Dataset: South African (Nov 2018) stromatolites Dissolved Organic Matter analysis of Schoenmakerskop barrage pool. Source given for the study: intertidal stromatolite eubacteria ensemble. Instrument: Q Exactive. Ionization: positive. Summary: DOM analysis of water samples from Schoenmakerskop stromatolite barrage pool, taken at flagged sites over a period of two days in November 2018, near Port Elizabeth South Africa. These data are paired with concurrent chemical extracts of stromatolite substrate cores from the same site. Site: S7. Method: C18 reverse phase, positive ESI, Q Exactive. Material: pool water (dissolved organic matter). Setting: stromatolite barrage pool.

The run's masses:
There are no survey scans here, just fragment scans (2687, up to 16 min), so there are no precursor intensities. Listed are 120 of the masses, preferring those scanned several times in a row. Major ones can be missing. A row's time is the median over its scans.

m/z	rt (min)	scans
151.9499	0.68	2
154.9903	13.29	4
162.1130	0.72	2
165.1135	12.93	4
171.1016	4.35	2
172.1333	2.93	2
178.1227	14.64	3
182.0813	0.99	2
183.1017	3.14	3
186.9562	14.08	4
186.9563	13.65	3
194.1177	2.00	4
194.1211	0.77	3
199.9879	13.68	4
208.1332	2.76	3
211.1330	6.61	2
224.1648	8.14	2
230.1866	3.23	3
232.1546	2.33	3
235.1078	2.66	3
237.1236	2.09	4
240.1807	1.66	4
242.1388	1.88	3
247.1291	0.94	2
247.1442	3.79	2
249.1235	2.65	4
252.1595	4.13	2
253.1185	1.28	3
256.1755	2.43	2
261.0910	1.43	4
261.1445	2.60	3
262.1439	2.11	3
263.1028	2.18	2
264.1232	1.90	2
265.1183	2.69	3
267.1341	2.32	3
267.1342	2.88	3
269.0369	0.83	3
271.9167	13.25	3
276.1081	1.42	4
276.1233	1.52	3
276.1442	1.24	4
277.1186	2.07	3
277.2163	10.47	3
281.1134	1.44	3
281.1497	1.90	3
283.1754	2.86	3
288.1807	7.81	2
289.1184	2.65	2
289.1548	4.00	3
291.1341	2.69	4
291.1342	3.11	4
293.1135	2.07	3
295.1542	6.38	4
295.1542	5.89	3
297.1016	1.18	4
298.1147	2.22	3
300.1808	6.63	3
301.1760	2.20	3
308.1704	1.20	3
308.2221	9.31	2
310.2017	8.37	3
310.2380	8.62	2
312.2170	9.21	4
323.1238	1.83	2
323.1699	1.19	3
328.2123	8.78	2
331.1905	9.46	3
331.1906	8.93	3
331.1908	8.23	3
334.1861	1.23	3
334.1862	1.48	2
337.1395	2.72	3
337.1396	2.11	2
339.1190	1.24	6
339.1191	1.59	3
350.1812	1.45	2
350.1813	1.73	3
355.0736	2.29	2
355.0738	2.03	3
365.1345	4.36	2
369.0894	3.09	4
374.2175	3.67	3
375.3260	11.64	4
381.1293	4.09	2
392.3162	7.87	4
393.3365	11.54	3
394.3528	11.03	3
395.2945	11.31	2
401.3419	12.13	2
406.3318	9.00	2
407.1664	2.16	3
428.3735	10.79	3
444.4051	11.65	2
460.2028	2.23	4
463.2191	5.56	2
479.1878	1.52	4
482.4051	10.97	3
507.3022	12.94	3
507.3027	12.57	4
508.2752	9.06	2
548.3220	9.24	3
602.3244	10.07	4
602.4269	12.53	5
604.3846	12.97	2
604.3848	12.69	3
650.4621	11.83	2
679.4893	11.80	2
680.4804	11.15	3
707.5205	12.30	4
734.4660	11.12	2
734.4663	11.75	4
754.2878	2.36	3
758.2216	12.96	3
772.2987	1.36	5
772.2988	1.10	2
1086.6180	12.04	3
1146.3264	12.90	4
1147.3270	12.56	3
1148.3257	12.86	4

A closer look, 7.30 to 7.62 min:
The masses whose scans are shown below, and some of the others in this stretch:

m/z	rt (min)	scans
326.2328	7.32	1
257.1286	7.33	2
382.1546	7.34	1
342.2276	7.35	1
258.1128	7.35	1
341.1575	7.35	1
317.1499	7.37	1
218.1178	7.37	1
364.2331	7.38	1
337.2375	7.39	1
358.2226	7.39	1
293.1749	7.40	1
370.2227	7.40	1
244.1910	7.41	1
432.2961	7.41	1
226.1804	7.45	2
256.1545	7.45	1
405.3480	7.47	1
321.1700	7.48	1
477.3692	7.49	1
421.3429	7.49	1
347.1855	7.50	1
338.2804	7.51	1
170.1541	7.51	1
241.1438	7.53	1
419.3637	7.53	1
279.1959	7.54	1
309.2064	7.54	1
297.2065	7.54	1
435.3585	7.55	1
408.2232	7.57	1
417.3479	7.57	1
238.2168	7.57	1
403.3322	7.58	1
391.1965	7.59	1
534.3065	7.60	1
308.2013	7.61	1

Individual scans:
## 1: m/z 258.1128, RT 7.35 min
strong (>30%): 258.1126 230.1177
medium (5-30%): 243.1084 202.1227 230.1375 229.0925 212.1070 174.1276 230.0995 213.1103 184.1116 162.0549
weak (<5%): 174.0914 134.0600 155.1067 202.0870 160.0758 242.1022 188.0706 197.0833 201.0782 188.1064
Tentative composition C15H16NO3+. A better scan would help confirm this.
Structure candidates for C15H15NO3 [M+H]+, most likely first: COc1cc2c3c(c1)C(C)=CC(C)(C)N3C(=O)C2=O (0.15) | 3-(3-formyl-2,5-dimethylpyrrol-1-yl)-4-methylbenzoic acid, Cc1ccc(C(=O)O)cc1-n1c(C)cc(C=O)c1C (0.05) | COc1ccc2c3c1C(=O)C(=O)N3C(C)(C)C=C2C (0.04) | none of these (0.76)
Peaks: 134.0600: C8H8NO+ | 160.0758: C10H10NO+ loss of C5H6O2 | 162.0549: C9H8NO2+ loss of C6H8O | 174.0914: C11H12NO+ loss of C4H4O2 | 174.1276: C12H16N+ loss of C3O3 | 184.1116: C13H14N+ loss of C2H2O3 | 188.0706: C11H10NO2+ loss of C4H6O | 188.1064: C12H14NO+ loss of C3H2O2 | 202.0870: C12H12NO2+ loss of C3H4O | 202.1227: C13H16NO+ loss of C2O2 | 212.1070: C14H14NO+ loss of CH2O2 | 230.1177: C14H16NO2+ loss of CO | 258.1126: C15H16NO3+ (precursor)

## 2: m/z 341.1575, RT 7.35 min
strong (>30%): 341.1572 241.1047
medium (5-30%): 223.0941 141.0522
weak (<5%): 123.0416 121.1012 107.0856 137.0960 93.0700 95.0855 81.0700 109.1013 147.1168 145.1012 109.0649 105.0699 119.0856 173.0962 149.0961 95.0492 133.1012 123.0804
Likely formula C15H26O7 ([M+Na]+, ion C15H26NaO7+).
Peaks: 141.0522: C5H10NaO3+ | 223.0941: C10H16NaO4+ | 241.1047: C10H18NaO5+ | 341.1572: C15H26NaO7+ (precursor)

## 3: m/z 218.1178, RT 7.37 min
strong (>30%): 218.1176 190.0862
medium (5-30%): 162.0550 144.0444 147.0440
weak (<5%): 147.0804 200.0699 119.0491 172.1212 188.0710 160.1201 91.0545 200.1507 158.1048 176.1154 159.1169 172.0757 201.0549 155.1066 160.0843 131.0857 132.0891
Likely formula C13H15NO2 ([M+H]+, ion C13H16NO2+).
Structure candidates for C13H15NO2 [M+H]+, most likely first: 2,4-diethoxyquinoline, CCOc1cc(OCC)c2ccccc2n1 (0.22) | none of these (0.78)
Peaks: 144.0444: C9H6NO+ loss of C4H10O | 147.0440: C9H7O2+ loss of C4H9N | 147.0804: C10H11O+ loss of C3H5NO | 162.0550: C9H8NO2+ loss of C4H8 | 190.0862: C11H12NO2+ loss of C2H4 | 218.1176: C13H16NO2+ (precursor)

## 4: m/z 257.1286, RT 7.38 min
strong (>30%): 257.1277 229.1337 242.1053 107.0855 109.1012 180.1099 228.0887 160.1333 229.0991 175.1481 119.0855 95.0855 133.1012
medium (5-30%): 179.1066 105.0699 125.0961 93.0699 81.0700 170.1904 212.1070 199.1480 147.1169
Composition C15H17N2O2+; not identified further. A better scan would help confirm this.
Peaks: 81.0700: C6H9+ | 93.0699: C7H9+ | 95.0855: C7H11+ | 105.0699: C8H9+ | 107.0855: C8H11+ | 109.1012: C8H13+ | 119.0855: C9H11+ | 125.0961: C8H13O+ | 147.1169: C11H15+ | 179.1066: C11H15O2+ loss of C4H2N2 | 212.1070: C14H14NO+ loss of CH3NO | 228.0887: C13H12N2O2+• | 229.1337: C14H17N2O+ loss of CO | 242.1053: C14H14N2O2+• | 257.1277: C15H17N2O2+ (precursor)

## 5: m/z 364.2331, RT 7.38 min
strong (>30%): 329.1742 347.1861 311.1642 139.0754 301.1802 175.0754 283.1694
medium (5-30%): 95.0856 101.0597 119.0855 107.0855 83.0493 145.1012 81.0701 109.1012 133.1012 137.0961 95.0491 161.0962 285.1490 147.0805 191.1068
Small ions: 139.0754 C8H11O2+, 137.0961 C9H13O+, 119.0855 C9H11+, 109.1012 C8H13+, 107.0855 C8H11+, 101.0597 C5H9O2+, 95.0856 C7H11+, 95.0491 C6H7O+, 83.0493 C5H7O+, 81.0701 C6H9+.

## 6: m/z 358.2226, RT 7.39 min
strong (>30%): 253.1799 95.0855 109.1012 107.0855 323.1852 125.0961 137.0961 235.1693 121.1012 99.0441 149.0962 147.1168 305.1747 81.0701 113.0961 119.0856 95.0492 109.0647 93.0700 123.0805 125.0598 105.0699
Composition C18H32NO6+; not identified further.
Peaks: 81.0701: C6H9+ | 93.0700: C7H9+ | 95.0492: C6H7O+ | 95.0855: C7H11+ | 99.0441: C5H7O2+ | 105.0699: C8H9+ | 107.0855: C8H11+ | 109.0647: C7H9O+ | 109.1012: C8H13+ | 113.0961: C7H13O+ | 119.0856: C9H11+ | 125.0598: C7H9O2+ | 125.0961: C8H13O+ | 137.0961: C9H13O+ | 147.1168: C11H15+ | 149.0962: C10H13O+ | 235.1693: C15H23O2+ | 253.1799: C15H25O3+ | 305.1747: C18H25O4+ loss of 2 H2O + NH3 | 323.1852: C18H27O5+ loss of H2O + NH3

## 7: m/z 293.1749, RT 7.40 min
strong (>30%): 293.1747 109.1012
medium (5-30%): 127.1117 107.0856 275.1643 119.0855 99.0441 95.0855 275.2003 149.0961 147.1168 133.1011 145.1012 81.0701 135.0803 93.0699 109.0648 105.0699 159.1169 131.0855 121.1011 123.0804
Composition C17H25O4+; not identified further. A better scan would help confirm this.
Peaks: 81.0701: C6H9+ | 93.0699: C7H9+ | 95.0855: C7H11+ | 99.0441: C5H7O2+ | 105.0699: C8H9+ | 107.0856: C8H11+ | 109.0648: C7H9O+ | 109.1012: C8H13+ | 119.0855: C9H11+ | 127.1117: C8H15O+ | 131.0855: C10H11+ | 147.1168: C11H15+ | 149.0961: C10H13O+ | 159.1169: C12H15+ | 275.1643: C17H23O3+ loss of H2O | 293.1747: C17H25O4+ (precursor)

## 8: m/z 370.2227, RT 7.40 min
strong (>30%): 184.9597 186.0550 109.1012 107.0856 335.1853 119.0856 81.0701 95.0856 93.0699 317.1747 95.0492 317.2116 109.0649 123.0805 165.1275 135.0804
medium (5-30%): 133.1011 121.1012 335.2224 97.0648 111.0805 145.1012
Tentative composition C19H32NO6+.
Peaks: 81.0701: C6H9+ | 93.0699: C7H9+ | 95.0492: C6H7O+ | 95.0856: C7H11+ | 97.0648: C6H9O+ | 107.0856: C8H11+ | 109.0649: C7H9O+ | 109.1012: C8H13+ | 111.0805: C7H11O+ | 119.0856: C9H11+ | 165.1275: C11H17O+ | 186.0550: C11H8NO2+ | 317.1747: C19H25O4+ loss of 2 H2O + NH3 | 335.1853: C19H27O5+ loss of H2O + NH3

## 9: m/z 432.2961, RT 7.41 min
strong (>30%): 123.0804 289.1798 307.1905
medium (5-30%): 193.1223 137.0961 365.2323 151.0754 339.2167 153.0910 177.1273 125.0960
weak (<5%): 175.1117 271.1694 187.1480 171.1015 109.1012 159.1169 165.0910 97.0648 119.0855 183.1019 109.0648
Likely formula C22H38O7 ([M+NH4]+, ion C22H42NO7+).
Structure candidates for C22H38O7 [M+NH4]+, most likely first: CCC1OC(=O)C(C)C(=O)C(C)CC(C)(OC)CC(C)C(=O)C(C)C(O)C1(C)O (0.11) | COC1C(C)CC2(CO2)C(=O)C(C)C(O)C(C)C(C)OC(=O)C(C)C(OC)C1C (0.05) | CCC1OC(=O)C(C)C(O)C(C)C2OC3(OC1(C)C(O)C3C)C(C)CC2(C)OC (0.04) | none of these (0.80)
Peaks: 109.1012: C8H13+ | 125.0960: C8H13O+ | 137.0961: C9H13O+ | 151.0754: C9H11O2+ | 153.0910: C9H13O2+ | 171.1015: C9H15O3+ | 175.1117: C12H15O+ | 177.1273: C12H17O+ | 187.1480: C14H19+ | 193.1223: C12H17O2+ | 339.2167: C19H31O5+ | 365.2323: C21H33O5+

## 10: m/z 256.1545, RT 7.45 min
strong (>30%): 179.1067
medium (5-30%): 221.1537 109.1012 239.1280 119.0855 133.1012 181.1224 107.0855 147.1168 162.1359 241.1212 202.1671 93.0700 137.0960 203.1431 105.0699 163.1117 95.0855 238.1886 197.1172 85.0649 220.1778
Tentative composition C13H22NO4+.
Structure candidates for C13H18O4 [M+NH4]+, most likely first: CC(=O)OC1CCC(=O)C2CC(=O)CCC12C (0.09) | CC(=O)OC1CC(C)(C)C2=CC(=O)OC2(C)C1 (in silico) (0.04) | CC(=O)OC1CCC2(C)OC(=O)C=C2C1(C)C (0.03) | none of these (0.84)
Peaks: 85.0649: C5H9O+ | 93.0700: C7H9+ | 95.0855: C7H11+ | 105.0699: C8H9+ | 107.0855: C8H11+ | 109.1012: C8H13+ | 119.0855: C9H11+ | 137.0960: C9H13O+ | 147.1168: C11H15+ | 163.1117: C11H15O+ loss of C2H7NO3 | 179.1067: C11H15O2+ loss of C2H7NO2 | 181.1224: C11H17O2+ loss of C2H5NO2 | 197.1172: C11H17O3+ loss of C2H5NO | 239.1280: C13H19O4+ loss of NH3

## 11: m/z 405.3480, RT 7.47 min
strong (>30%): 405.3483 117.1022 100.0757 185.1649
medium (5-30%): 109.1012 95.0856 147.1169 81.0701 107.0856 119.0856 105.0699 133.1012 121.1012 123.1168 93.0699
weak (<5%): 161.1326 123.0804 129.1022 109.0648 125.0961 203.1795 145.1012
Tentative composition C25H45N2O2+.
Peaks: 81.0701: C6H9+ | 93.0699: C7H9+ | 95.0856: C7H11+ | 100.0757: C5H10NO+ | 105.0699: C8H9+ | 107.0856: C8H11+ | 109.0648: C7H9O+ | 109.1012: C8H13+ | 117.1022: C5H13N2O+ | 119.0856: C9H11+ | 123.1168: C9H15+ | 125.0961: C8H13O+ | 129.1022: C6H13N2O+ | 147.1169: C11H15+ | 161.1326: C12H17+ | 185.1649: C10H21N2O+ | 405.3483: C25H45N2O2+ (precursor)

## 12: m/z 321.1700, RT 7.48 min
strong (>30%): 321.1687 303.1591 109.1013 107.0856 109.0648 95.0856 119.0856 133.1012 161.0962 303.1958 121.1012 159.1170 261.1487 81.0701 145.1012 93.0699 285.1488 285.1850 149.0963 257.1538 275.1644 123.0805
Tentative composition C16H26NaO5+.
Peaks: 81.0701: C6H9+ | 93.0699: C7H9+ | 95.0856: C7H11+ | 107.0856: C8H11+ | 109.0648: C7H9O+ | 109.1013: C8H13+ | 119.0856: C9H11+ | 149.0963: C10H13O+ | 159.1170: C12H15+ | 161.0962: C11H13O+ | 261.1487: C16H21O3+ | 321.1687: C16H26NaO5+ (precursor)

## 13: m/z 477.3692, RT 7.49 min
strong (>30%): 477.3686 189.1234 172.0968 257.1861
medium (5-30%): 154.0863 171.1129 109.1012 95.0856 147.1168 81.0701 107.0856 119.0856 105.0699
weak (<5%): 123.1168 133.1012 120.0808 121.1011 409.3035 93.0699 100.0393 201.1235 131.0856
Likely formula C28H48N2O4 ([M+H]+, ion C28H49N2O4+).
Peaks: 81.0701: C6H9+ | 93.0699: C7H9+ | 95.0856: C7H11+ | 100.0393: C4H6NO2+ | 105.0699: C8H9+ | 107.0856: C8H11+ | 109.1012: C8H13+ | 119.0856: C9H11+ | 120.0808: C8H10N+ | 123.1168: C9H15+ | 131.0856: C10H11+ | 147.1168: C11H15+ | 154.0863: C8H12NO2+ | 171.1129: C8H15N2O2+ | 172.0968: C8H14NO3+ | 189.1234: C8H17N2O3+ | 201.1235: C9H17N2O3+ | 257.1861: C13H25N2O3+ | 477.3686: C28H49N2O4+ (precursor)

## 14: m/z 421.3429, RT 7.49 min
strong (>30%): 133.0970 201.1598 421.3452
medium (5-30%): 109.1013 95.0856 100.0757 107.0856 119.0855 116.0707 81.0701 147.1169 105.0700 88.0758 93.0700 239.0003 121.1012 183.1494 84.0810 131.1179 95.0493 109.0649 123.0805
Tentative formulas, best first: C25H45N2O3+ 0.83. The first would be C25H44N2O3 as [M+H]+. Under C25H45N2O3+: assigned ions: 201.1598 C10H21N2O2+, 183.1494 C10H19N2O+, 147.1169 C11H15+, 131.1179 C6H15N2O+, 119.0855 C9H11+, 116.0707 C5H10NO2+, 109.1013 C8H13+, 109.0649 C7H9O+, 107.0856 C8H11+, 105.0700 C8H9+, 100.0757 C5H10NO+, 95.0856 C7H11+, 95.0493 C6H7O+, 93.0700 C7H9+, 88.0758 C4H10NO+, 84.0810 C5H10N+, 81.0701 C6H9+.

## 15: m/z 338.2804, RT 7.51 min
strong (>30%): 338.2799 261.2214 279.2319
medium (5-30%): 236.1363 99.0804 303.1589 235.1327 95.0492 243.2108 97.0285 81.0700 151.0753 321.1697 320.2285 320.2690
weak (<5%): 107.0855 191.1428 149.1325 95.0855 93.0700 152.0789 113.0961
Losses from the precursor: H2O to 320.2690. Small ions: 149.1325 C11H17+, 113.0961 C7H13O+, 107.0855 C8H11+, 99.0804 C6H11O+, 97.0285 C5H5O2+, 95.0855 C7H11+, 95.0492 C6H7O+, 93.0700 C7H9+, 81.0700 C6H9+.

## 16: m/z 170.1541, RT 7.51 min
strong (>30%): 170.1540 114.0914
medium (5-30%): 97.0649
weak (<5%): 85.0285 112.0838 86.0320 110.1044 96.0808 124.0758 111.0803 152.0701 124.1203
Likely formula C10H19NO ([M+H]+, ion C10H20NO+).
Structure candidates for C10H19NO [M+H]+, most likely first: N-(2-methylpropyl)hex-2-enamide, CCCC=CC(=O)NCC(C)C (0.28) | N-butan-2-ylhex-2-enamide, CCCC=CC(=O)NC(C)CC (0.04) | CC(C)C=CC(=O)NCC(C)C (in silico) (0.03) | none of these (0.65)
Peaks: 97.0649: C6H9O+ loss of C4H11N | 114.0914: C6H12NO+ loss of C4H8 | 170.1540: C10H20NO+ (precursor)

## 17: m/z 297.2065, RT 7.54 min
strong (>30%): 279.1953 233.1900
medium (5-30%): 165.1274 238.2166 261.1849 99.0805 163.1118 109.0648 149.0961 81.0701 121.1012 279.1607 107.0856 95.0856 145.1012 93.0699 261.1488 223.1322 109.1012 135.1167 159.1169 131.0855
Composition C17H29O4+; not identified further.
Peaks: 81.0701: C6H9+ | 93.0699: C7H9+ | 95.0856: C7H11+ | 99.0805: C6H11O+ | 107.0856: C8H11+ | 109.0648: C7H9O+ | 109.1012: C8H13+ | 131.0855: C10H11+ | 135.1167: C10H15+ | 149.0961: C10H13O+ | 159.1169: C12H15+ | 163.1118: C11H15O+ | 165.1274: C11H17O+ | 223.1322: C13H19O3+ loss of C4H10O | 233.1900: C16H25O+ loss of CH2O2 + H2O | 261.1849: C17H25O2+ loss of 2 H2O | 279.1953: C17H27O3+ loss of H2O

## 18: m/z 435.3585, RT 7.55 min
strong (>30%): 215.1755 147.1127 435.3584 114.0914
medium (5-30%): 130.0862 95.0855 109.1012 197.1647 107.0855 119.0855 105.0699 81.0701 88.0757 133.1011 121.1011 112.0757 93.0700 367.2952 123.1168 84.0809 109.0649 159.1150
Likely formula C26H46N2O3 ([M+H]+, ion C26H47N2O3+). Likely class: Prenol lipids.
Peaks: 81.0701: C6H9+ | 84.0809: C5H10N+ | 88.0757: C4H10NO+ | 93.0700: C7H9+ | 95.0855: C7H11+ | 105.0699: C8H9+ | 107.0855: C8H11+ | 109.0649: C7H9O+ | 109.1012: C8H13+ | 112.0757: C6H10NO+ | 114.0914: C6H12NO+ | 119.0855: C9H11+ | 123.1168: C9H15+ | 130.0862: C6H12NO2+ | 147.1127: C6H15N2O2+ | 197.1647: C11H21N2O+ | 215.1755: C11H23N2O2+ | 367.2952: C21H39N2O3+ loss of C5H8 | 435.3584: C26H47N2O3+ (precursor)

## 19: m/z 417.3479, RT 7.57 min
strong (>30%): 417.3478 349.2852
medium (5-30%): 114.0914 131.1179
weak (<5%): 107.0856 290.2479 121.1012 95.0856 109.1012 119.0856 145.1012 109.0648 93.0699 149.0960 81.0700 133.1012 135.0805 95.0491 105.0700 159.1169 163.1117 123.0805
Tentative composition C26H45N2O2+.
Peaks: 107.0856: C8H11+ | 114.0914: C6H12NO+ | 131.1179: C6H15N2O+ | 290.2479: C19H32NO+ | 349.2852: C21H37N2O2+ loss of C5H8 | 417.3478: C26H45N2O2+ (precursor)

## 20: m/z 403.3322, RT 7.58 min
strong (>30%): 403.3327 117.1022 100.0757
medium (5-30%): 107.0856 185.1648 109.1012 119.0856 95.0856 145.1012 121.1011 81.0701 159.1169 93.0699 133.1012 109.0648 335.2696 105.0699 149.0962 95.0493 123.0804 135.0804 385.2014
Tentative formulas, best first: C25H43N2O2+ 0.78. The first would be C25H42N2O2 as [M+H]+. Under C25H43N2O2+: fragment formulas: 335.2696 C20H35N2O2+, 185.1648 C10H21N2O+, 159.1169 C12H15+, 149.0962 C10H13O+, 119.0856 C9H11+, 117.1022 C5H13N2O+, 109.1012 C8H13+, 109.0648 C7H9O+, 107.0856 C8H11+, 105.0699 C8H9+, 100.0757 C5H10NO+, 95.0856 C7H11+, 95.0493 C6H7O+, 93.0699 C7H9+, 81.0701 C6H9+. Losses from the precursor: C5H8 to 335.2696.

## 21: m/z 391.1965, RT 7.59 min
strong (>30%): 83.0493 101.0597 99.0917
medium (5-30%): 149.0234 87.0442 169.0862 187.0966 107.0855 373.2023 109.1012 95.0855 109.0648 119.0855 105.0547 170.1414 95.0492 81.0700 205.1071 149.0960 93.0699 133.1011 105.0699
Composition C18H31O9+; not identified further. This ion alone may not settle the call.
Peaks: 81.0700: C6H9+ | 83.0493: C5H7O+ | 87.0442: C4H7O2+ | 93.0699: C7H9+ | 95.0492: C6H7O+ | 95.0855: C7H11+ | 101.0597: C5H9O2+ | 105.0547: C4H9O3+ | 105.0699: C8H9+ | 107.0855: C8H11+ | 109.0648: C7H9O+ | 109.1012: C8H13+ | 119.0855: C9H11+ | 149.0234: C8H5O3+ | 149.0960: C10H13O+ | 169.0862: C9H13O3+ | 187.0966: C9H15O4+ | 205.1071: C9H17O5+

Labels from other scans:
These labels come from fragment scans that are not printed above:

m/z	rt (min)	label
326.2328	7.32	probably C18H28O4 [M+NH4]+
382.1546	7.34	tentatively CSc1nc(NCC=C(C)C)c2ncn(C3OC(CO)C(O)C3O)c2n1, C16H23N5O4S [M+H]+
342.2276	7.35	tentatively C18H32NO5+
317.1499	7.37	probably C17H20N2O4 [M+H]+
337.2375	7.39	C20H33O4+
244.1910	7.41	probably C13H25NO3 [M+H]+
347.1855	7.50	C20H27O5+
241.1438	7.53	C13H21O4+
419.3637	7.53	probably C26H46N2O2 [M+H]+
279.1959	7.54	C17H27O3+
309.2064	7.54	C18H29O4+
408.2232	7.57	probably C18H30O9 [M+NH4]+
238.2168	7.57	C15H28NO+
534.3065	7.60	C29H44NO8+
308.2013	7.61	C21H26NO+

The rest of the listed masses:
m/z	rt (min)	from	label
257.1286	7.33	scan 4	probably C15H17N2O2+
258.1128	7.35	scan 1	tentatively C15H16NO3+
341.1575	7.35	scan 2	probably C15H26O7 [M+Na]+
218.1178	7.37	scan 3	probably C13H15NO2 [M+H]+
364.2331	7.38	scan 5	unlabelled
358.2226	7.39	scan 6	C18H32NO6+
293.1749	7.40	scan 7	probably C17H25O4+
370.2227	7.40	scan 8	tentatively C19H32NO6+
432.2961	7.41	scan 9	probably C22H38O7 [M+NH4]+
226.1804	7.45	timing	probably [M+H-H2O]+ of the molecule that gives 244.1910 (C13H25NO3)
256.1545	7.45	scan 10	tentatively C13H22NO4+
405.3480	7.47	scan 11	tentatively C25H45N2O2+
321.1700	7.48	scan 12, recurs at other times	tentatively C16H26NaO5+ (perhaps background, or a peak's tail)
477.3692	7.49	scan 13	probably C28H48N2O4 [M+H]+
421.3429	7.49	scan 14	unlabelled
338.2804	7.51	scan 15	unlabelled
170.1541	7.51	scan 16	probably C10H19NO [M+H]+
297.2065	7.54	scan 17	C17H29O4+
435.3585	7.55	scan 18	probably C26H46N2O3 [M+H]+
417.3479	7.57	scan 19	tentatively C26H45N2O2+
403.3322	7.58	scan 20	unlabelled
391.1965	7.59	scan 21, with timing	probably [M+H]+ of the molecule that gives 408.2232 (C18H30O9)

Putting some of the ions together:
- At 7.41 min, 2 masses probably come from one molecule, C13H25NO3: 244.1910 [M+H]+ and 226.1804 [M+H-H2O]+.
- At 7.57 min, 2 masses probably come from one molecule, C18H30O9: 408.2232 [M+NH4]+ and 391.1965 [M+H]+.